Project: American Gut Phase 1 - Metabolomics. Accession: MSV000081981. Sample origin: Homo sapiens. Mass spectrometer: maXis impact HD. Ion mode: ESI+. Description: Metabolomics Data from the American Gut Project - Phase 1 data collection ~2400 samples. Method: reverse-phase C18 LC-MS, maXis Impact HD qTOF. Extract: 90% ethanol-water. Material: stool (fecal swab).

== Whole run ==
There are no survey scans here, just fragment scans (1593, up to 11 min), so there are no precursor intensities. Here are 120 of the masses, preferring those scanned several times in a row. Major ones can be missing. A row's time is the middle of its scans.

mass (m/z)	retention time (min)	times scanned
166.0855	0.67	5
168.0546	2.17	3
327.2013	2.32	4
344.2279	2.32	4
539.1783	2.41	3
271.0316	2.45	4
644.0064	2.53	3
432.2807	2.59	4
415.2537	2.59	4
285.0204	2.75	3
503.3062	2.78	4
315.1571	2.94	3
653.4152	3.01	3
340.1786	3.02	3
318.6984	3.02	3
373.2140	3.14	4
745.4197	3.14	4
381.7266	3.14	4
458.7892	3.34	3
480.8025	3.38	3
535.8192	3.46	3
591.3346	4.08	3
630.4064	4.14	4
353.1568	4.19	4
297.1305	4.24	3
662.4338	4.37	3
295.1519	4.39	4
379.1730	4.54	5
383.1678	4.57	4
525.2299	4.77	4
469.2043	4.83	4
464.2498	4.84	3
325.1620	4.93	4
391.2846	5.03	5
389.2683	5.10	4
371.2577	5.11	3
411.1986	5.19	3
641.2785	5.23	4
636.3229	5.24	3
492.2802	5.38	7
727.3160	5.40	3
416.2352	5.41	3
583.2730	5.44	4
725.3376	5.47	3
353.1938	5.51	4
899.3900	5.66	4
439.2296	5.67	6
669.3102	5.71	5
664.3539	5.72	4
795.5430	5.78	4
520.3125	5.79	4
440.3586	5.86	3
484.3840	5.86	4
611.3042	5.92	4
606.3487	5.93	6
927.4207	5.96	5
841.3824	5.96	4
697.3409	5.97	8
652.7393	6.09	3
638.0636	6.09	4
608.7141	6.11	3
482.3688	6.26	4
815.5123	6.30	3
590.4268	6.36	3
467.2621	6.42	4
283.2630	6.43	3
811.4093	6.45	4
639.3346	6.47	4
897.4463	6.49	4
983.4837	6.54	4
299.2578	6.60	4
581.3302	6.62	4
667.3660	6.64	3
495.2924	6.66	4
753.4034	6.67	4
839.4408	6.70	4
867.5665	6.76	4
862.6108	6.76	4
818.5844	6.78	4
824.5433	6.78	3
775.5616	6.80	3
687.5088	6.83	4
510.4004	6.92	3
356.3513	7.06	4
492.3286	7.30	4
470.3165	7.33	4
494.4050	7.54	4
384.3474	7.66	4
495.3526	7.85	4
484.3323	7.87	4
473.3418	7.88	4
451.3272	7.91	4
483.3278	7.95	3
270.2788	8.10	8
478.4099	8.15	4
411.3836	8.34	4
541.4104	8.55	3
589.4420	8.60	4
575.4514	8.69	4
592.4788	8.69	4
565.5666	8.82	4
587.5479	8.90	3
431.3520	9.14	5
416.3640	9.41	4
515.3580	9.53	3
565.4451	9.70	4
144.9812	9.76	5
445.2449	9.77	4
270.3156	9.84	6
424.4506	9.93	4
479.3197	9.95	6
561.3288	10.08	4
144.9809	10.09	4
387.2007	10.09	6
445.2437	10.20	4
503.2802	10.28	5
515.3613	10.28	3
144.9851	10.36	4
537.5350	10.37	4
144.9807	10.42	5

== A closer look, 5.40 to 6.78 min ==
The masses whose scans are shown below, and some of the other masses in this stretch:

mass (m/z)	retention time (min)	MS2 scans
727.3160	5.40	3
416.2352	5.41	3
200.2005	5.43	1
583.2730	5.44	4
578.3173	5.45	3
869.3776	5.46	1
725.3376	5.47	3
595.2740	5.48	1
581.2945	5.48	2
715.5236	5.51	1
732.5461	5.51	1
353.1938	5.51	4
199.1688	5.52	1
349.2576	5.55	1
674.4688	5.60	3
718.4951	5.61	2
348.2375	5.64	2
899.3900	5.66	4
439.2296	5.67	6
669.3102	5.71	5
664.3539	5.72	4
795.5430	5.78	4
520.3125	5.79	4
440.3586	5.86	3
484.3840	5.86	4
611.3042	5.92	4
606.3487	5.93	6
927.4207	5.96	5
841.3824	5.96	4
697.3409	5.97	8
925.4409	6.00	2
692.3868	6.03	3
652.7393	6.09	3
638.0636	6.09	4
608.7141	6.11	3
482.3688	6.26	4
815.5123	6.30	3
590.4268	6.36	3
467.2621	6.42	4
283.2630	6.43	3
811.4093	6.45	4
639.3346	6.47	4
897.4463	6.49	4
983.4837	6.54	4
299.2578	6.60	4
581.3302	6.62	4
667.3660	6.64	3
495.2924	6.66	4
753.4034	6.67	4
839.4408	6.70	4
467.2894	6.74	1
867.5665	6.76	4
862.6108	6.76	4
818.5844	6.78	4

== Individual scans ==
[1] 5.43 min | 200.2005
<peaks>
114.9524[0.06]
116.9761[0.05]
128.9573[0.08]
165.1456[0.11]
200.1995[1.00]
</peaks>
Tentative composition C12H26NO+.

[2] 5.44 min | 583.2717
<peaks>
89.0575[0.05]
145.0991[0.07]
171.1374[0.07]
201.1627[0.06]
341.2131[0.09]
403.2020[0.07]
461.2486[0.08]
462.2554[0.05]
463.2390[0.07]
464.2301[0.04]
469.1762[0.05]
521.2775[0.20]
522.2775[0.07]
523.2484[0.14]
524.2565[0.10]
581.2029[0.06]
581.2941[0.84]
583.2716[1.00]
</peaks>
Tentative composition C27H44NaO12+. This scan alone may not settle the call.

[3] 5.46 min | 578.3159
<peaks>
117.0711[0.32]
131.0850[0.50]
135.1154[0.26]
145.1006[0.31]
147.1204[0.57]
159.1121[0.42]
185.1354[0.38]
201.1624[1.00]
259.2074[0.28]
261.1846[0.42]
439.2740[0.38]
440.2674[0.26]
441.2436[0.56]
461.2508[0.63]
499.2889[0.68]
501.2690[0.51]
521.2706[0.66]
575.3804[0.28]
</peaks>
Tentative composition C27H48NO12+. This scan alone may not settle the call. Confidence 0.80.
Assigned peaks:
  m/z 131.0850 C10H11+
  m/z 145.1006 C11H13+
  m/z 201.1624 C15H21+
  m/z 261.1846 C17H25O2+
  m/z 461.2508 C26H37O7+
  m/z 499.2889 C26H43O9+ (CH5NO3 lost)
  m/z 501.2690 C25H41O10+ (C2H7NO2 lost)

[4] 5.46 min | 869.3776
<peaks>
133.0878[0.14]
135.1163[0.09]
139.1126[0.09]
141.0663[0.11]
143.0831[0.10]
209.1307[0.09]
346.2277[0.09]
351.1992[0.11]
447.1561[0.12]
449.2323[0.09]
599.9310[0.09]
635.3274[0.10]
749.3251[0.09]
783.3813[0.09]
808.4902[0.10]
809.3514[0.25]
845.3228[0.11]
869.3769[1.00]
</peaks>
Tentative composition C40H62NaO19+. This scan alone may not settle the call. Confidence 0.81.
Assigned peaks:
  m/z 135.1163 C10H15+
  m/z 351.1992 C16H31O8+
  m/z 749.3251 C34H53O18+
  m/z 783.3813 C39H59O16+ (CH3NaO3 lost)
  m/z 809.3514 C38H58NaO17+ (C2H4O2 lost)
  m/z 869.3769 precursor

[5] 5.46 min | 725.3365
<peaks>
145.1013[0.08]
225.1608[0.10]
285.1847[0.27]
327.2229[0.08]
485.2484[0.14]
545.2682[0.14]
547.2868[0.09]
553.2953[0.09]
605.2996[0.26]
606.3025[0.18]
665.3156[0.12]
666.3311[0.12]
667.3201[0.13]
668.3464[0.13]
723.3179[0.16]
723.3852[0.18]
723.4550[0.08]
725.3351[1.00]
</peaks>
Tentative composition C34H54NaO15+. This scan alone may not settle the call.

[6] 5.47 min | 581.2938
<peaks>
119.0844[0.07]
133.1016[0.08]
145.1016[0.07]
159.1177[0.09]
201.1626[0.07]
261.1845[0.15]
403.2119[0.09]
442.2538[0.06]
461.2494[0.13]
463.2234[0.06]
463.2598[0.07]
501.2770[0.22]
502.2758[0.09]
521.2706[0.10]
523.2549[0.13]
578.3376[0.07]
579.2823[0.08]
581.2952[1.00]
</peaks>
Tentative composition C28H46NaO11+. This scan alone may not settle the call.

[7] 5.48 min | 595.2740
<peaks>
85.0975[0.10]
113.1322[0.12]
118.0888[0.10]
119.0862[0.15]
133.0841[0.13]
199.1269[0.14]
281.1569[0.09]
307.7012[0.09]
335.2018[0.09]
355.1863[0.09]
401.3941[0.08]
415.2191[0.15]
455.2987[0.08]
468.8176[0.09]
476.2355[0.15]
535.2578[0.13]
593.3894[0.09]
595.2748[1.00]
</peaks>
Tentative composition C28H44NaO12+. This scan alone may not settle the call.

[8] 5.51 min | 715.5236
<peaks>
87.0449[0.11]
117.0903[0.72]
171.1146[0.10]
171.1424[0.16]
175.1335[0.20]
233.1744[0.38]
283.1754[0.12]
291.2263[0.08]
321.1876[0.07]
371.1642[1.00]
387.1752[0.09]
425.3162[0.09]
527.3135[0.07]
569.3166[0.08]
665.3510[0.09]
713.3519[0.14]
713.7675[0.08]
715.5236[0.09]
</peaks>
Composition C36H75O13+; not identified further. This scan alone may not settle the call. Confidence 0.93.
Assigned peaks:
  m/z 117.0903 C6H13O2+
  m/z 175.1335 C9H19O3+
  m/z 233.1744 C12H25O4+
  m/z 283.1754 C12H27O7+
  m/z 715.5236 precursor

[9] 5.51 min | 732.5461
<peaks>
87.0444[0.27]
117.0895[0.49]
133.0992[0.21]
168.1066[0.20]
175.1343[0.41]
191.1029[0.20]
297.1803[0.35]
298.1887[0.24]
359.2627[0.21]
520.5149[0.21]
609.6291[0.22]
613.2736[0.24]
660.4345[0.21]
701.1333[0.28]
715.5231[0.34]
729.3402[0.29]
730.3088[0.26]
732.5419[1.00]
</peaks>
Tentative composition C36H78NO13+. This scan alone may not settle the call. Much of the strong signal is not assigned to this ion.

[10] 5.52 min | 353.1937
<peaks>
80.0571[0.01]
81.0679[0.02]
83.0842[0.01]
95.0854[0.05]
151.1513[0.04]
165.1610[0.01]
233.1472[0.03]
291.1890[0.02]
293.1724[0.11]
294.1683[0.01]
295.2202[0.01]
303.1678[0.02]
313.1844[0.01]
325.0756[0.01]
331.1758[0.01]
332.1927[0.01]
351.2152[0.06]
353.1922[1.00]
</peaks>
Tentative composition C17H30NaO6+. Confidence 0.79.
Assigned peaks:
  m/z 95.0854 C7H11+
  m/z 293.1724 C15H26NaO4+ (C2H4O2 lost)
  m/z 353.1922 precursor

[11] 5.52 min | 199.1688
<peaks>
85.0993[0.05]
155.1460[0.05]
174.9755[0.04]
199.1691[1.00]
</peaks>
Composition C12H23O2+; not identified further. This scan alone may not settle the call.

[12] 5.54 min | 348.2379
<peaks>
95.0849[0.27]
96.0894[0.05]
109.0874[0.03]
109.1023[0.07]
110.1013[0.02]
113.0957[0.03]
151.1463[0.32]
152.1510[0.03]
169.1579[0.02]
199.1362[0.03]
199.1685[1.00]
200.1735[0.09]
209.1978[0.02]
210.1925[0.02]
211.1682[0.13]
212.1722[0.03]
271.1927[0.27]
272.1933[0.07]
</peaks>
C17H34NO6+; most likely C17H30O6 as [M+NH4]+. No structure assigned. This scan alone may not settle the call. Confidence 0.91.
Ranked candidates for C17H30O6 [M+NH4]+:
  (3,7-diacetyloxy-2,8-dimethylnonan-5-yl) acetate, CC(=O)OC(CC(OC(C)=O)C(C)C)CC(OC(C)=O)C(C)C: 0.10
  2,2-bis(acetyloxymethyl)nonyl acetate, CCCCCCCC(COC(C)=O)(COC(C)=O)COC(C)=O: 0.04
  something else: 0.86
Assigned peaks:
  m/z 95.0849 C7H11+
  m/z 199.1685 C12H23O2+
  m/z 211.1682 C13H23O2+

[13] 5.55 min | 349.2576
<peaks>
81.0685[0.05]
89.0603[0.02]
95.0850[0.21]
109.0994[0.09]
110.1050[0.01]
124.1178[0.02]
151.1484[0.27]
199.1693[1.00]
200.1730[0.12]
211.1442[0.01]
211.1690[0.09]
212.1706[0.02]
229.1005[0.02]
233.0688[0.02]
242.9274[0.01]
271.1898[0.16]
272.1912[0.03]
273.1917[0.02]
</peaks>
Likely 2-[2-[2-(2-hydroxyethoxy)ethoxy]ethoxy]ethyl decanoate, CCCCCCCCCC(=O)OCCOCCOCCOCCO (C18H36O6, [M+H]+). Confidence 0.71. Class: Fatty Acyls.
Ranked candidates for C18H36O6 [M+H]+:
  2-[2-[2-(2-hydroxyethoxy)ethoxy]ethoxy]ethyl decanoate, CCCCCCCCCC(=O)OCCOCCOCCOCCO: 0.71
  something else: 0.29
Assigned peaks:
  m/z 95.0850 C7H11+
  m/z 151.1484 C11H19+
  m/z 199.1693 C12H23O2+ from *CCOC(=O)CCCCCCCCC
  m/z 271.1898 C15H27O4+

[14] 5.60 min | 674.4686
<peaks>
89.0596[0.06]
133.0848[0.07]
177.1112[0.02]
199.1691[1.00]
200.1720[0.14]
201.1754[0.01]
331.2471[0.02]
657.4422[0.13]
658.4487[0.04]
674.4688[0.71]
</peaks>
Likely CCCCCCCCCC(=O)OCCOCCOCCOCCOCCOCCOCCOCCOCCOCCOCCO (C32H64O13, [M+NH4]+). Confidence 0.76. Class: Fatty Acyls.
Ranked candidates for C32H64O13 [M+NH4]+:
  CCCCCCCCCC(=O)OCCOCCOCCOCCOCCOCCOCCOCCOCCOCCOCCO: 0.76
  something else: 0.24
Assigned peaks:
  m/z 89.0596 C4H9O2+ from *CCOCCO
  m/z 199.1691 C12H23O2+ from *CCOC(=O)CCCCCCCCC
  m/z 657.4422 C32H65O13+ (NH3 lost)
  m/z 674.4688 precursor

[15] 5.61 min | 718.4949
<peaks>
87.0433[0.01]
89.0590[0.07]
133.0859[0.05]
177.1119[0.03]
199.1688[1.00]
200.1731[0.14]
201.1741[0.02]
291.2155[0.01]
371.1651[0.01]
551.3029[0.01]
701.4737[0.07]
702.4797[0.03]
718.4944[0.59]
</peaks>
Tentatively CCCCCCCCCC(=O)OCCOCCOCCOCCOCCOCCOCCOCCOCCOCCOCCOCCO (C34H68O14, [M+NH4]+). Confidence 0.63.
Ranked candidates for C34H68O14 [M+NH4]+:
  CCCCCCCCCC(=O)OCCOCCOCCOCCOCCOCCOCCOCCOCCOCCOCCOCCO: 0.63
  something else: 0.37
Assigned peaks:
  m/z 89.0590 C4H9O2+
  m/z 199.1688 C12H23O2+
  m/z 718.4944 precursor

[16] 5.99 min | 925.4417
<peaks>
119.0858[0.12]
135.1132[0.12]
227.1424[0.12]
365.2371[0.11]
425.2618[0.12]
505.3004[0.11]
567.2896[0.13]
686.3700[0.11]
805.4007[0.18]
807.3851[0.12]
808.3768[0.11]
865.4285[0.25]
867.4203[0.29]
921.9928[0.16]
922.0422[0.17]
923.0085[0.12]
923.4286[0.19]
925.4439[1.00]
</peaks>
Tentative composition C44H70NaO19+. This scan alone may not settle the call.

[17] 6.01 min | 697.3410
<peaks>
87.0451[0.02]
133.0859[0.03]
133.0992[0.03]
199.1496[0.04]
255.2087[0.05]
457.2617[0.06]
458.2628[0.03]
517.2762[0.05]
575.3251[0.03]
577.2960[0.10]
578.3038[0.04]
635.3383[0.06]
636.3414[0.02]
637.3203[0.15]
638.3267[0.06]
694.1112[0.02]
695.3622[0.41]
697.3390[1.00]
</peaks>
Tentative composition C33H54NaO14+. This scan alone may not settle the call. Confidence 0.76.
Assigned peaks:
  m/z 457.2617 C20H41O11+
  m/z 517.2762 C27H42NaO8+
  m/z 575.3251 C25H51O14+
  m/z 635.3383 C32H52NaO11+ (CH2O3 lost)
  m/z 697.3390 precursor

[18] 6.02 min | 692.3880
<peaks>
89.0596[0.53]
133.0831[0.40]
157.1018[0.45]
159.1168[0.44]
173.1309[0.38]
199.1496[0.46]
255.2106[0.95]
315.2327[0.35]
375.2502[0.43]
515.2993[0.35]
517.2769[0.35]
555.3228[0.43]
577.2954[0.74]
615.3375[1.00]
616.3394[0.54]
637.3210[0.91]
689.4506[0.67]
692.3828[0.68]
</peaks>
Tentative composition C33H58NO14+. This scan alone may not settle the call. Confidence 0.73.
Assigned peaks:
  m/z 89.0596 C4H9O2+
  m/z 157.1018 C12H13+
  m/z 159.1168 C12H15+
  m/z 255.2106 C19H27+
  m/z 315.2327 C21H31O2+
  m/z 375.2502 C23H35O4+
  m/z 515.2993 C30H43O7+
  m/z 615.3375 C31H51O12+ (C2H7NO2 lost)
  m/z 692.3828 precursor

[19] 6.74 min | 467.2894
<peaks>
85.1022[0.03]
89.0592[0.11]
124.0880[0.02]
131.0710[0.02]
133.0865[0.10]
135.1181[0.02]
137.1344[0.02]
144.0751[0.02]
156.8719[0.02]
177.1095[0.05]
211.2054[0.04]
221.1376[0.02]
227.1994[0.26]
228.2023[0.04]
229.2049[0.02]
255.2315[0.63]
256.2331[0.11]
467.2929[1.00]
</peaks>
Tentative composition C28H39N2O4+. This scan alone may not settle the call. Confidence 0.81.
Assigned peaks:
  m/z 211.2054 C14H27O+
  m/z 227.1994 C14H27O2+
  m/z 255.2315 C16H31O2+
  m/z 467.2929 precursor

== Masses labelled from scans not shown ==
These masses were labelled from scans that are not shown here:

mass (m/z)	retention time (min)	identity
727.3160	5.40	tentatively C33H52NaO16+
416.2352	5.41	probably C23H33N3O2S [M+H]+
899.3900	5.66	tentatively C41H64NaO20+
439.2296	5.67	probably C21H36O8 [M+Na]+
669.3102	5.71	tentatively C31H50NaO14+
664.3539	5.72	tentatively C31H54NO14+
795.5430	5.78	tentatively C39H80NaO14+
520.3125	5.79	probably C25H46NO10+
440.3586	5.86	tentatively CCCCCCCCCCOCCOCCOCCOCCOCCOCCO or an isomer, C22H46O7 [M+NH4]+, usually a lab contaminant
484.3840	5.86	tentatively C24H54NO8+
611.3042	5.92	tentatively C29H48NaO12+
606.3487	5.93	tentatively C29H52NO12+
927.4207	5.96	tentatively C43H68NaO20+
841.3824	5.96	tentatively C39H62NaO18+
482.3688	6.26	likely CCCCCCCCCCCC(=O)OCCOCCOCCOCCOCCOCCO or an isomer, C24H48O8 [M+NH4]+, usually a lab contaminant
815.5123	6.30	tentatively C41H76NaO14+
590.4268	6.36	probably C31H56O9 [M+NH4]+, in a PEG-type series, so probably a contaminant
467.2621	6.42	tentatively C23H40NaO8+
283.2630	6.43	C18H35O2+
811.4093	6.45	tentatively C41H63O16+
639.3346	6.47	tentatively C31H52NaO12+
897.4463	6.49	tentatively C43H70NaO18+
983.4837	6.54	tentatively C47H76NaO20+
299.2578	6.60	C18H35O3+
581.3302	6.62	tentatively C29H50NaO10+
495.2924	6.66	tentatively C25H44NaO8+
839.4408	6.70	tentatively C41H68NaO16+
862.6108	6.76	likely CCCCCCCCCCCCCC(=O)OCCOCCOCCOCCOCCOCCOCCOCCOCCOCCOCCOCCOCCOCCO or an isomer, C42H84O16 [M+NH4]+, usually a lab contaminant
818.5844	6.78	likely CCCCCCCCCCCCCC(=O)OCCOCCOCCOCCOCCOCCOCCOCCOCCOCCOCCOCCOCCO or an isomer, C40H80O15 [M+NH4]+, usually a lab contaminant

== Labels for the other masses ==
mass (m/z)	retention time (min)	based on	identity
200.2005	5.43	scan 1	tentatively C12H26NO+
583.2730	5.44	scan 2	tentatively C27H44NaO12+
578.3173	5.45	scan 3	tentatively C27H48NO12+
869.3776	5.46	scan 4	tentatively C40H62NaO19+
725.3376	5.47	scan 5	tentatively C34H54NaO15+
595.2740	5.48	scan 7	tentatively C28H44NaO12+
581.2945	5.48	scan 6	tentatively C28H46NaO11+
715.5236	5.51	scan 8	probably C36H75O13+
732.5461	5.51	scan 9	tentatively C36H78NO13+ (the spectrum may be mixed)
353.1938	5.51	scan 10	tentatively C17H30NaO6+
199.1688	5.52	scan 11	probably C12H23O2+
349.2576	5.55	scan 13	likely 2-[2-[2-(2-hydroxyethoxy)ethoxy]ethoxy]ethyl decanoate, C18H36O6 [M+H]+, usually a lab contaminant
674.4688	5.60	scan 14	likely CCCCCCCCCC(=O)OCCOCCOCCOCCOCCOCCOCCOCCOCCOCCOCCO, C32H64O13 [M+NH4]+, usually a lab contaminant
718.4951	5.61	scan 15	tentatively CCCCCCCCCC(=O)OCCOCCOCCOCCOCCOCCOCCOCCOCCOCCOCCOCCO, C34H68O14 [M+NH4]+, usually a lab contaminant
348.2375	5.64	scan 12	probably C17H30O6 [M+NH4]+
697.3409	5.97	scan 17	tentatively C33H54NaO14+
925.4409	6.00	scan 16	tentatively C44H70NaO19+
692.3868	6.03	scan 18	tentatively C33H58NO14+
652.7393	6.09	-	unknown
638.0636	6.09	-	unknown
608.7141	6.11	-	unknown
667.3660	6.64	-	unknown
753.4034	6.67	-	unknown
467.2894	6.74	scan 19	tentatively C28H39N2O4+
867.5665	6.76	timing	probably [M+Na]+ of the molecule that gives 862.6108 (C42H84O16), usually a lab contaminant

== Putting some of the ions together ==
- At 6.76 min, 2 masses probably come from one molecule, likely CCCCCCCCCCCCCC(=O)OCCOCCOCCOCCOCCOCCOCCOCCOCCOCCOCCOCCOCCOCCO or an isomer (C42H84O16), usually a lab contaminant: 862.6108 [M+NH4]+ and 867.5665 [M+Na]+.